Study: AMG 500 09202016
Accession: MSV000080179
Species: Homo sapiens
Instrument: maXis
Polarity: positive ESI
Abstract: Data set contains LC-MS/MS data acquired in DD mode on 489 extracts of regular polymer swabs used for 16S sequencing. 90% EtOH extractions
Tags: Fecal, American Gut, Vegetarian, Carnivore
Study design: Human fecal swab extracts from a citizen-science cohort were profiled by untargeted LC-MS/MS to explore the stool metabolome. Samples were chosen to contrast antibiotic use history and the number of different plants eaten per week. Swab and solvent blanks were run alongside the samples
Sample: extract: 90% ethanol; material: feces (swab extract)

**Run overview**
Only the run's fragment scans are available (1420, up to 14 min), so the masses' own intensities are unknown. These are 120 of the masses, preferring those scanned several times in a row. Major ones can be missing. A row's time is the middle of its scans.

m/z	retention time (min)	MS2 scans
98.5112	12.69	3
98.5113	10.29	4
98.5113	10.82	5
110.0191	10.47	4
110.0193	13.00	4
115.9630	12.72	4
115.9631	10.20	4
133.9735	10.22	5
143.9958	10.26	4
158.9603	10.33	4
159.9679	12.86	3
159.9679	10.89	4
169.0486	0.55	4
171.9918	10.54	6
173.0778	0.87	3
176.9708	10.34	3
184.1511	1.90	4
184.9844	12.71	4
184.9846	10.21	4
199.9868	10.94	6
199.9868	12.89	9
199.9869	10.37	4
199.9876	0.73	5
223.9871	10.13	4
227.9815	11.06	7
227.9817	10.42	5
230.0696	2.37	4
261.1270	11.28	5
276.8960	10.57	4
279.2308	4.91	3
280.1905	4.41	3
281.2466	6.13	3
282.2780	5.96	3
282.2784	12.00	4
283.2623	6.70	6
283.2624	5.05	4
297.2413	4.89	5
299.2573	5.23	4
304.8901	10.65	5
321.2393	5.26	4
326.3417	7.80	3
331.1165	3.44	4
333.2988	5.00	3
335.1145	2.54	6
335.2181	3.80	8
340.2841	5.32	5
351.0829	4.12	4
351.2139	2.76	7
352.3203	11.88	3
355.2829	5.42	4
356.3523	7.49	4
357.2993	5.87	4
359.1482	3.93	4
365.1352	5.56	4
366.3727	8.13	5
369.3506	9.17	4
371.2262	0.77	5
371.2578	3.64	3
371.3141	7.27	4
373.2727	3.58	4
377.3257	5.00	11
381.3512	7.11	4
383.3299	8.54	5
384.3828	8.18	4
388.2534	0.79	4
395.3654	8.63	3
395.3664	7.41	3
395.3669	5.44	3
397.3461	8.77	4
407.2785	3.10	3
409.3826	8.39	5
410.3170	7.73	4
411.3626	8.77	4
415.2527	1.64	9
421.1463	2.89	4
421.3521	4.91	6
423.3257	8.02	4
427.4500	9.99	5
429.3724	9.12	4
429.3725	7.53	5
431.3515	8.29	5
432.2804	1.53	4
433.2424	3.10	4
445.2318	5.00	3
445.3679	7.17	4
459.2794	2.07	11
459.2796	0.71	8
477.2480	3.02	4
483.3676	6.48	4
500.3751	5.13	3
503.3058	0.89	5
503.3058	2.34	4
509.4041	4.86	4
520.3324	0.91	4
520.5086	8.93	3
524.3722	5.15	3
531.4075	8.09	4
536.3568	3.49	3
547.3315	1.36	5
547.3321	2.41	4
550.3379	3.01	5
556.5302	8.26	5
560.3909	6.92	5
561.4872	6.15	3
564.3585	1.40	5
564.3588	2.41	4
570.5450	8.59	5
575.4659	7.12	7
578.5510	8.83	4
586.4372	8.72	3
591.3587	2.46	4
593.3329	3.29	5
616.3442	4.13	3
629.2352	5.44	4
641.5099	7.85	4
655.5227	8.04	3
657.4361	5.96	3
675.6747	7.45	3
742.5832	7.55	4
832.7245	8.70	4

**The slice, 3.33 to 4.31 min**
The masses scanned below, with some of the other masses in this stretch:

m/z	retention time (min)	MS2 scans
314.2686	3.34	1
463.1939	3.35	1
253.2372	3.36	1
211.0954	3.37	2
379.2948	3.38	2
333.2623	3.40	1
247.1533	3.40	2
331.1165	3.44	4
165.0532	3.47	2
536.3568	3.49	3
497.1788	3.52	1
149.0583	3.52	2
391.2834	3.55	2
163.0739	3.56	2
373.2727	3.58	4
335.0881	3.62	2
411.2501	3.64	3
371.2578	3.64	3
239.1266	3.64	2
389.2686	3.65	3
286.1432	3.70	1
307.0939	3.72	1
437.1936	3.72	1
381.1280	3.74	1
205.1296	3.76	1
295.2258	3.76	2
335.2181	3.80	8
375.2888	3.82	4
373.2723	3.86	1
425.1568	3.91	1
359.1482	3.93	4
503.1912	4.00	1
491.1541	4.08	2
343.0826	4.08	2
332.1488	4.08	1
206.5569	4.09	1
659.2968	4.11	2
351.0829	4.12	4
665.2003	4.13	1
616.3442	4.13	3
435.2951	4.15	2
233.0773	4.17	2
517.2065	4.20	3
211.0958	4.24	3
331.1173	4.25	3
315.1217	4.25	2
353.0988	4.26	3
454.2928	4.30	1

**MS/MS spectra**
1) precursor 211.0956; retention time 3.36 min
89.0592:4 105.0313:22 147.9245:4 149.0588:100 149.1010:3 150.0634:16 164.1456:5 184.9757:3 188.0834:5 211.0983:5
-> [M+H]+ of C11H14O4; best candidate, uncertain: 2-(2-Hydroxyethoxy)ethyl benzoate, O=C(OCCOCCO)c1ccccc1. This spectrum alone may not be enough to confirm it. (p = 0.54).
Ranked candidates for C11H14O4 [M+H]+:
0.54 2-(2-Hydroxyethoxy)ethyl benzoate, O=C(OCCOCCO)c1ccccc1
0.46 other
Annotated peaks:
149.0588 C9H9O2+ (C2H6O2 lost)
89.0592 C4H9O2+

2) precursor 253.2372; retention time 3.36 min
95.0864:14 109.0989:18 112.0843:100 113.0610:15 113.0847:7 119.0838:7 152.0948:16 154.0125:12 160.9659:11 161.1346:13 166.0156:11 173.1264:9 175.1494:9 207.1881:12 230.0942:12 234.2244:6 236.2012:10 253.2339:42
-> Unassigned.

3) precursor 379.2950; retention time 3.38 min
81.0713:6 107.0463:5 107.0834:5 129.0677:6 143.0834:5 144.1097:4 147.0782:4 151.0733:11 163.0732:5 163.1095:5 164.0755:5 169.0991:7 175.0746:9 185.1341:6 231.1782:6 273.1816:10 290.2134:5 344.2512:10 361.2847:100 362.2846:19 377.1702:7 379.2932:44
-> Tentative composition C22H39N2O3+.

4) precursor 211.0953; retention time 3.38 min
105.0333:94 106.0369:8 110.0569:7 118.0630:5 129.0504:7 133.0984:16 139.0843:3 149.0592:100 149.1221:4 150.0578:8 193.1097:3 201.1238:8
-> Tentative composition C11H15O4+. This spectrum alone may not be enough to confirm it. (p = 0.73).
Ranked candidates for C11H14O4 [M+H]+:
0.35 2-(2-Hydroxyethoxy)ethyl benzoate, O=C(OCCOCCO)c1ccccc1
0.65 other
Annotated peaks:
149.0592 C9H9O2+ (C2H6O2 lost)
105.0333 C7H5O+

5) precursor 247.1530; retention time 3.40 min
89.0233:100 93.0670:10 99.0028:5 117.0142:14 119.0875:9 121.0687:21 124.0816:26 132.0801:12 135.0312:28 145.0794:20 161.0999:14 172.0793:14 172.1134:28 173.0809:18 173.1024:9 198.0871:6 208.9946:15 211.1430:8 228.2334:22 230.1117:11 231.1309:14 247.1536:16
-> Low-mass fragments fit 132.0801 C9H10N+, 89.0233 C3H5O3+.

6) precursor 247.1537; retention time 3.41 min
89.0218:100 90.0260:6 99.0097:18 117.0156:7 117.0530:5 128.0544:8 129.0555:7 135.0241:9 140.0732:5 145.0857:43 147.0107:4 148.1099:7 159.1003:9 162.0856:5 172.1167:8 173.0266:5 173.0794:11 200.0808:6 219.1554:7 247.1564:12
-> Tentative composition C12H23O5+. This spectrum alone may not be enough to confirm it. (p = 0.68).
Ranked candidates for C12H22O5 [M+H]+:
0.40 9-(3-hydroxypropoxy)-9-oxononanoic acid, O=C(O)CCCCCCCC(=O)OCCCO
0.60 other
Annotated peaks:
173.0794 C8H13O4+ (C4H10O lost)
159.1003 C8H15O3+ (C4H8O2 lost)
145.0857 C7H13O3+
117.0530 C5H9O3+
89.0218 C3H5O3+

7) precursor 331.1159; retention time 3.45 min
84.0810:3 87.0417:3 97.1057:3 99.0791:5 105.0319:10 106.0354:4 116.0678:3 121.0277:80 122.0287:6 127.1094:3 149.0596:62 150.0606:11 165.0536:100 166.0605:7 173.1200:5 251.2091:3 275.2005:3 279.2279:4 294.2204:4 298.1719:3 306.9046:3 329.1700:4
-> C18H19O6+; most likely C18H18O6 as [M+H]+. No structure assigned. This scan alone may not settle the call. (p = 0.91).
Ranked candidates for C18H18O6 [M+H]+:
0.14 O=C(OCCOCCOC(=O)c1ccc(O)cc1)c1ccccc1 (in silico)
0.03 O=C(OCCOCCOC(=O)c1ccccc1O)c1ccccc1 (in silico)
0.83 other
Annotated peaks:
165.0536 C9H9O3+
121.0277 C7H5O2+
105.0319 C7H5O+
99.0791 C6H11O+

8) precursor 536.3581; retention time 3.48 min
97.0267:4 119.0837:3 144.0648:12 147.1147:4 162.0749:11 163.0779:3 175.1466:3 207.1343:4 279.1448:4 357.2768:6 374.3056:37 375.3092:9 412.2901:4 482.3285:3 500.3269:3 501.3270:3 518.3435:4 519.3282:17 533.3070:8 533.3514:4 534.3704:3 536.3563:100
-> Tentative composition C30H50NO7+. (p = 0.57).
Annotated peaks:
536.3563 C30H50NO7+ precursor
519.3282 C30H47O7+ (NH3 lost)
518.3435 C30H48NO6+ (H2O lost)
357.2768 C24H37O2+
175.1466 C13H19+
162.0749 C6H12NO4+
147.1147 C11H15+
144.0648 C6H10NO3+
119.0837 C9H11+
97.0267 C5H5O2+

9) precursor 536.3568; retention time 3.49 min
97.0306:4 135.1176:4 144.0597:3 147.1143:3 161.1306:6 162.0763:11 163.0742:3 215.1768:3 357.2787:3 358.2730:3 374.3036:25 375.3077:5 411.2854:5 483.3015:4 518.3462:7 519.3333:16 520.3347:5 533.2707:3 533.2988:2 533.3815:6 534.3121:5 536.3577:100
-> Tentative composition C30H50NO7+.

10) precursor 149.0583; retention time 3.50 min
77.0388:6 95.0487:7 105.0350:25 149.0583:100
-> Tentative composition C9H9O2+. Possibly formed in the source.

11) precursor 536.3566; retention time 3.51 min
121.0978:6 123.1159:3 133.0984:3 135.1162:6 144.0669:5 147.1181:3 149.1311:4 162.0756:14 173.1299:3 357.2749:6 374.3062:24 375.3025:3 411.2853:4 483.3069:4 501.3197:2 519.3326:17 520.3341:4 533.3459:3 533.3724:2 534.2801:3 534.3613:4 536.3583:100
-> Low-mass fragments fit 149.1311 C11H17+, 135.1162 C10H15+, 123.1159 C9H15+.

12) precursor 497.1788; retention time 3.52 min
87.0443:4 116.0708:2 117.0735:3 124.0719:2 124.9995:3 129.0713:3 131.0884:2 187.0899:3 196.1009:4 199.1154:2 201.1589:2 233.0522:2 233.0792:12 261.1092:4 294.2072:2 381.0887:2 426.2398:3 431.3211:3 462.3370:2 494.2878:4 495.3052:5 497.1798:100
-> Low-mass fragments fit 87.0443 C4H7O2+.

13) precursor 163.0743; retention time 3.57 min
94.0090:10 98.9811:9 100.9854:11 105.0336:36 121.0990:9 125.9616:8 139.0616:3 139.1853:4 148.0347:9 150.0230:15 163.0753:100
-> Tentative composition C10H11O2+. Possibly formed in the source.

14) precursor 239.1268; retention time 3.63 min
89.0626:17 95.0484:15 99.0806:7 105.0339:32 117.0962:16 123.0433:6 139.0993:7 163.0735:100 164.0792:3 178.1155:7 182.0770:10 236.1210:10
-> C13H19O4+; most likely C13H18O4 as [M+H]+. No structure assigned. (p = 0.84). Class: Benzene and substituted derivatives. This scan alone may not settle the call.
Ranked candidates for C13H18O4 [M+H]+:
0.29 1-(2-hydroxypropoxy)propan-2-yl benzoate, CC(O)COCC(C)OC(=O)c1ccccc1
0.06 1-(1-hydroxypropan-2-yloxy)propan-2-yl benzoate, CC(CO)OCC(C)OC(=O)c1ccccc1
0.65 other
Annotated peaks:
163.0735 C10H11O2+ (C3H8O2 lost)
123.0433 C7H7O2+
99.0806 C6H11O+
95.0484 C6H7O+

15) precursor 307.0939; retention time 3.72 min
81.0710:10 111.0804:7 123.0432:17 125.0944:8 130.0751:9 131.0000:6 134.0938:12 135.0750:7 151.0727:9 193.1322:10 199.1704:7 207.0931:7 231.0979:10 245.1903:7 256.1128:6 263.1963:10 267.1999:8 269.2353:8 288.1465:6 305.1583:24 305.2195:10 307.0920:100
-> Tentative composition C17H16NaO4+.

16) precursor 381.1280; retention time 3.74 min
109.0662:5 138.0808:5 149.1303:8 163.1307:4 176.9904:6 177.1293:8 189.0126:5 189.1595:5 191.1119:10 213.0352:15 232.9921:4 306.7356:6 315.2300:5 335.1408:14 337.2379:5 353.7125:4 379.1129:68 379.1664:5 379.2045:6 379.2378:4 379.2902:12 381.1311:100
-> Low-mass fragments fit 163.1307 C8H19O3+.

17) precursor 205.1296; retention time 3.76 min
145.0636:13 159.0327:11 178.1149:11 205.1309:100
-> Tentative composition C10H18N2NaO+. This scan alone may not settle the call.

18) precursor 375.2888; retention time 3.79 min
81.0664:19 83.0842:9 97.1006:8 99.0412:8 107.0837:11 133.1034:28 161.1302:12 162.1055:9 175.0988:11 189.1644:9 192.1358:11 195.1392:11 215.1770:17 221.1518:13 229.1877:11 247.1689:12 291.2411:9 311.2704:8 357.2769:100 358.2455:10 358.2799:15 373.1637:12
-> Composition C24H39O3+; not identified further. (p = 1.00). Class: Steroids and steroid derivatives.
Annotated peaks:
357.2769 C24H37O2+ (H2O lost)
311.2704 C23H35+ (CH2O2 + H2O lost)
247.1689 C16H23O2+
221.1518 C14H21O2+
215.1770 C16H23+
161.1302 C12H17+
107.0837 C8H11+
97.1006 C7H13+
83.0842 C6H11+

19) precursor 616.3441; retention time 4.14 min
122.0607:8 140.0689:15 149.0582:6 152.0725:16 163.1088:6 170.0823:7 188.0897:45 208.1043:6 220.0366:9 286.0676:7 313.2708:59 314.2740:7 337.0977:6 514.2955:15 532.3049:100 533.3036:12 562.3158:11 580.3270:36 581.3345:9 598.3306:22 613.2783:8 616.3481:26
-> C27H55NO12P+; most likely C27H54NO12P as [M+H]+. No structure assigned. (p = 0.82). Class: Glycerophospholipids.
Ranked candidates for C27H54NO12P [M+H]+:
0.20 CCCCCCCCCCCCCCCC(=O)OCC(O)COP(=O)(O)OCCNCC1(O)OCC(O)C(O)C1O
0.12 CCCCCCCCCCCCCCCC(=O)OC(CO)COP(=O)(O)OCCNCC1(O)OCC(O)C(O)C1O
0.68 other
Annotated peaks:
598.3306 C27H53NO11P+ (H2O lost)
533.3036 C23H50O11P+ (C4H5NO lost)
514.2955 C26H44NO9+
313.2708 C19H37O3+
188.0897 C8H14NO4+
149.0582 C9H9O2+
140.0689 C7H10NO2+

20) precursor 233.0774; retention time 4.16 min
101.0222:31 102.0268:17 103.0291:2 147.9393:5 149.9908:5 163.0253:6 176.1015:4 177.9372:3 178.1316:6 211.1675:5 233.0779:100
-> Tentative composition C11H14NaO4+. This ion alone may not settle the call.

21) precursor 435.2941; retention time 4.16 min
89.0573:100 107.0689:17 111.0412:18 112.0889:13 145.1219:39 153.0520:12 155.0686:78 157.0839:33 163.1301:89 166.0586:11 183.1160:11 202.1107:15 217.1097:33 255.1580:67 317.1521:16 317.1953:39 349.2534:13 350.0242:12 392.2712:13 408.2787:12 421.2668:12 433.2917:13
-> Low-mass fragments fit 145.1219 C8H17O2+, 107.0689 C4H11O3+.

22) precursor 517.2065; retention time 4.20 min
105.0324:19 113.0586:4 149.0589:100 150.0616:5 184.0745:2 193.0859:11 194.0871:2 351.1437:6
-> C27H33O10+; most likely C27H32O10 as [M+H]+. No structure assigned. (p = 0.70). Class: Benzene and substituted derivatives.
Ranked candidates for C27H32O10 [M+H]+:
0.15 O=C(CCCC(=O)OCCOCCOC(=O)c1ccccc1)OCCOCCOC(=O)c1ccccc1 (in silico)
0.03 CC(C)(C(=O)OCCOCCOC(=O)c1ccccc1)C(=O)OCCOCCOC(=O)c1ccccc1 (in silico)
0.82 other
Annotated peaks:
149.0589 C9H9O2+
105.0324 C7H5O+

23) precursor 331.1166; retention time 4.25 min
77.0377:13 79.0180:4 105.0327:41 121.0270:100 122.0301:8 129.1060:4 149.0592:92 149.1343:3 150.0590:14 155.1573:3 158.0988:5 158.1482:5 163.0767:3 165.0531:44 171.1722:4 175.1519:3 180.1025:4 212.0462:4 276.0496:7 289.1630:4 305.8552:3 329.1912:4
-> C18H19O6+; most likely C18H18O6 as [M+H]+. No structure assigned. (p = 0.97). Class: Benzene and substituted derivatives.
Ranked candidates for C18H18O6 [M+H]+:
0.17 O=C(OCCOCCOC(=O)c1ccc(O)cc1)c1ccccc1 (in silico)
0.06 O=C(OCCOCCOC(=O)c1ccccc1O)c1ccccc1 (in silico)
0.77 other
Annotated peaks:
165.0531 C9H9O3+
149.0592 C9H9O2+
121.0270 C7H5O2+
105.0327 C7H5O+
79.0180 C5H3O+
77.0377 C6H5+

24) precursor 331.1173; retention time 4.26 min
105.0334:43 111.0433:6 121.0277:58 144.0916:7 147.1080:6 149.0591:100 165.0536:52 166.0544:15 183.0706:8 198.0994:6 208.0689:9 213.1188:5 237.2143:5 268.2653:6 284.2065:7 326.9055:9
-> C18H19O6+; most likely C18H18O6 as [M+H]+. No structure assigned. (p = 0.97). Class: Benzene and substituted derivatives.
Ranked candidates for C18H18O6 [M+H]+:
0.17 O=C(OCCOCCOC(=O)c1ccc(O)cc1)c1ccccc1 (in silico)
0.06 O=C(OCCOCCOC(=O)c1ccccc1O)c1ccccc1 (in silico)
0.77 other
Annotated peaks:
165.0536 C9H9O3+
149.0591 C9H9O2+
121.0277 C7H5O2+
111.0433 C6H7O2+
105.0334 C7H5O+

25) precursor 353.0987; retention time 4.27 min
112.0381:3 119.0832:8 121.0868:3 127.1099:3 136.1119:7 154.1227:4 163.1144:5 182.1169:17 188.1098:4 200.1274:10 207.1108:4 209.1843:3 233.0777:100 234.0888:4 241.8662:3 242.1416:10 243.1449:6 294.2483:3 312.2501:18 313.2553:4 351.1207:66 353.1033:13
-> Appears at about the same time as scan 23, and together they fit one molecule, C18H18O6, as [M+H]+ there and [M+Na]+ here. The ion is then C18H18NaO6+.

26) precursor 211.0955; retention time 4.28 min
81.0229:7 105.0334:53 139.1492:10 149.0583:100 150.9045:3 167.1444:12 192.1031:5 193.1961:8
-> Tentatively 2-(2-Hydroxyethoxy)ethyl benzoate, O=C(OCCOCCO)c1ccccc1 or a related isomer (C11H14O4, [M+H]+). (p = 0.52). Class: Benzene and substituted derivatives.
Ranked candidates for C11H14O4 [M+H]+:
0.43 2-(2-Hydroxyethoxy)ethyl benzoate, O=C(OCCOCCO)c1ccccc1
0.57 other
Annotated peaks:
149.0583 C9H9O2+ (C2H6O2 lost)
105.0334 C7H5O+

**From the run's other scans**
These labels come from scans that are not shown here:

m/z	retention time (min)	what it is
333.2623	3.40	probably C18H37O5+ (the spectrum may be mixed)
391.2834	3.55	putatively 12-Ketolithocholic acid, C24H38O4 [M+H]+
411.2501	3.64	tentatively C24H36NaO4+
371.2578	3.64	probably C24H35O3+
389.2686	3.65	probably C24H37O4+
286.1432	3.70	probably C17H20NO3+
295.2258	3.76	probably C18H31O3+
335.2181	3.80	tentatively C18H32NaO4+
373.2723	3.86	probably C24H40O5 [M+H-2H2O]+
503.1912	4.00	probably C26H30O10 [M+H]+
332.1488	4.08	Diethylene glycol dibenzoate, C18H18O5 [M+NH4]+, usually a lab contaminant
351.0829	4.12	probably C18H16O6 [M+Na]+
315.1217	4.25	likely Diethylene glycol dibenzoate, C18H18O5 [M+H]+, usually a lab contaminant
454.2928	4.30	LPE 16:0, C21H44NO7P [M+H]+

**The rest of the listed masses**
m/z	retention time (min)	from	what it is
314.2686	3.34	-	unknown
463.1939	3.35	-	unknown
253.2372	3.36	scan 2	unknown
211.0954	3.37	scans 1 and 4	tentatively 2-(2-Hydroxyethoxy)ethyl benzoate, C11H14O4 [M+H]+, usually a lab contaminant
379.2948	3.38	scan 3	tentatively C22H39N2O3+
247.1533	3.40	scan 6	tentatively C12H23O5+
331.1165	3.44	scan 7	probably C18H18O6 [M+H]+
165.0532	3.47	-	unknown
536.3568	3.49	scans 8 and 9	tentatively C30H50NO7+
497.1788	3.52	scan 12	unknown
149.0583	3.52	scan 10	tentatively C9H9O2+
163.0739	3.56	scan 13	tentatively C10H11O2+
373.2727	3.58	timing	probably [M+H-H2O]+ of the molecule that gives 391.2834 (putatively 12-Ketolithocholic acid)
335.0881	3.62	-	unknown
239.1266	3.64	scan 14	probably C13H18O4 [M+H]+
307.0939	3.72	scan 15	tentatively C17H16NaO4+
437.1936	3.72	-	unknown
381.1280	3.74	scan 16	unknown
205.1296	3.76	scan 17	tentatively C10H18N2NaO+
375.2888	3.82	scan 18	C24H39O3+
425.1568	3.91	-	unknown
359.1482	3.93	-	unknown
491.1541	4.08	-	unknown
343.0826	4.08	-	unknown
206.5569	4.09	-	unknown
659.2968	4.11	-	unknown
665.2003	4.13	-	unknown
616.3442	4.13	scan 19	probably C27H54NO12P [M+H]+
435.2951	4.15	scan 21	unknown
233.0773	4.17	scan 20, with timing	probably [M+Na]+ of the molecule that gives 211.0958 (tentatively 2-(2-Hydroxyethoxy)ethyl benzoate or an isomer), usually a lab contaminant
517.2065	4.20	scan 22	probably C27H32O10 [M+H]+
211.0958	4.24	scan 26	tentatively 2-(2-Hydroxyethoxy)ethyl benzoate or an isomer, C11H14O4 [M+H]+, usually a lab contaminant
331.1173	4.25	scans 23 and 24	probably C18H18O6 [M+H]+
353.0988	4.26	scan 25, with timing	probably [M+Na]+ of the molecule that gives 331.1173 (C18H18O6)

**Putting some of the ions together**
- At 3.55 min, 2 masses probably come from one molecule, putatively 12-Ketolithocholic acid (C24H38O4): 391.2834 [M+H]+ and 373.2727 [M+H-H2O]+.
- At 4.24 min, 2 masses probably come from one molecule, tentatively 2-(2-Hydroxyethoxy)ethyl benzoate or an isomer (C11H14O4), usually a lab contaminant: 211.0958 [M+H]+ and 233.0773 [M+Na]+.
- At 4.25 min, 2 masses probably come from one molecule, C18H18O6: 331.1173 [M+H]+ and 353.0988 [M+Na]+.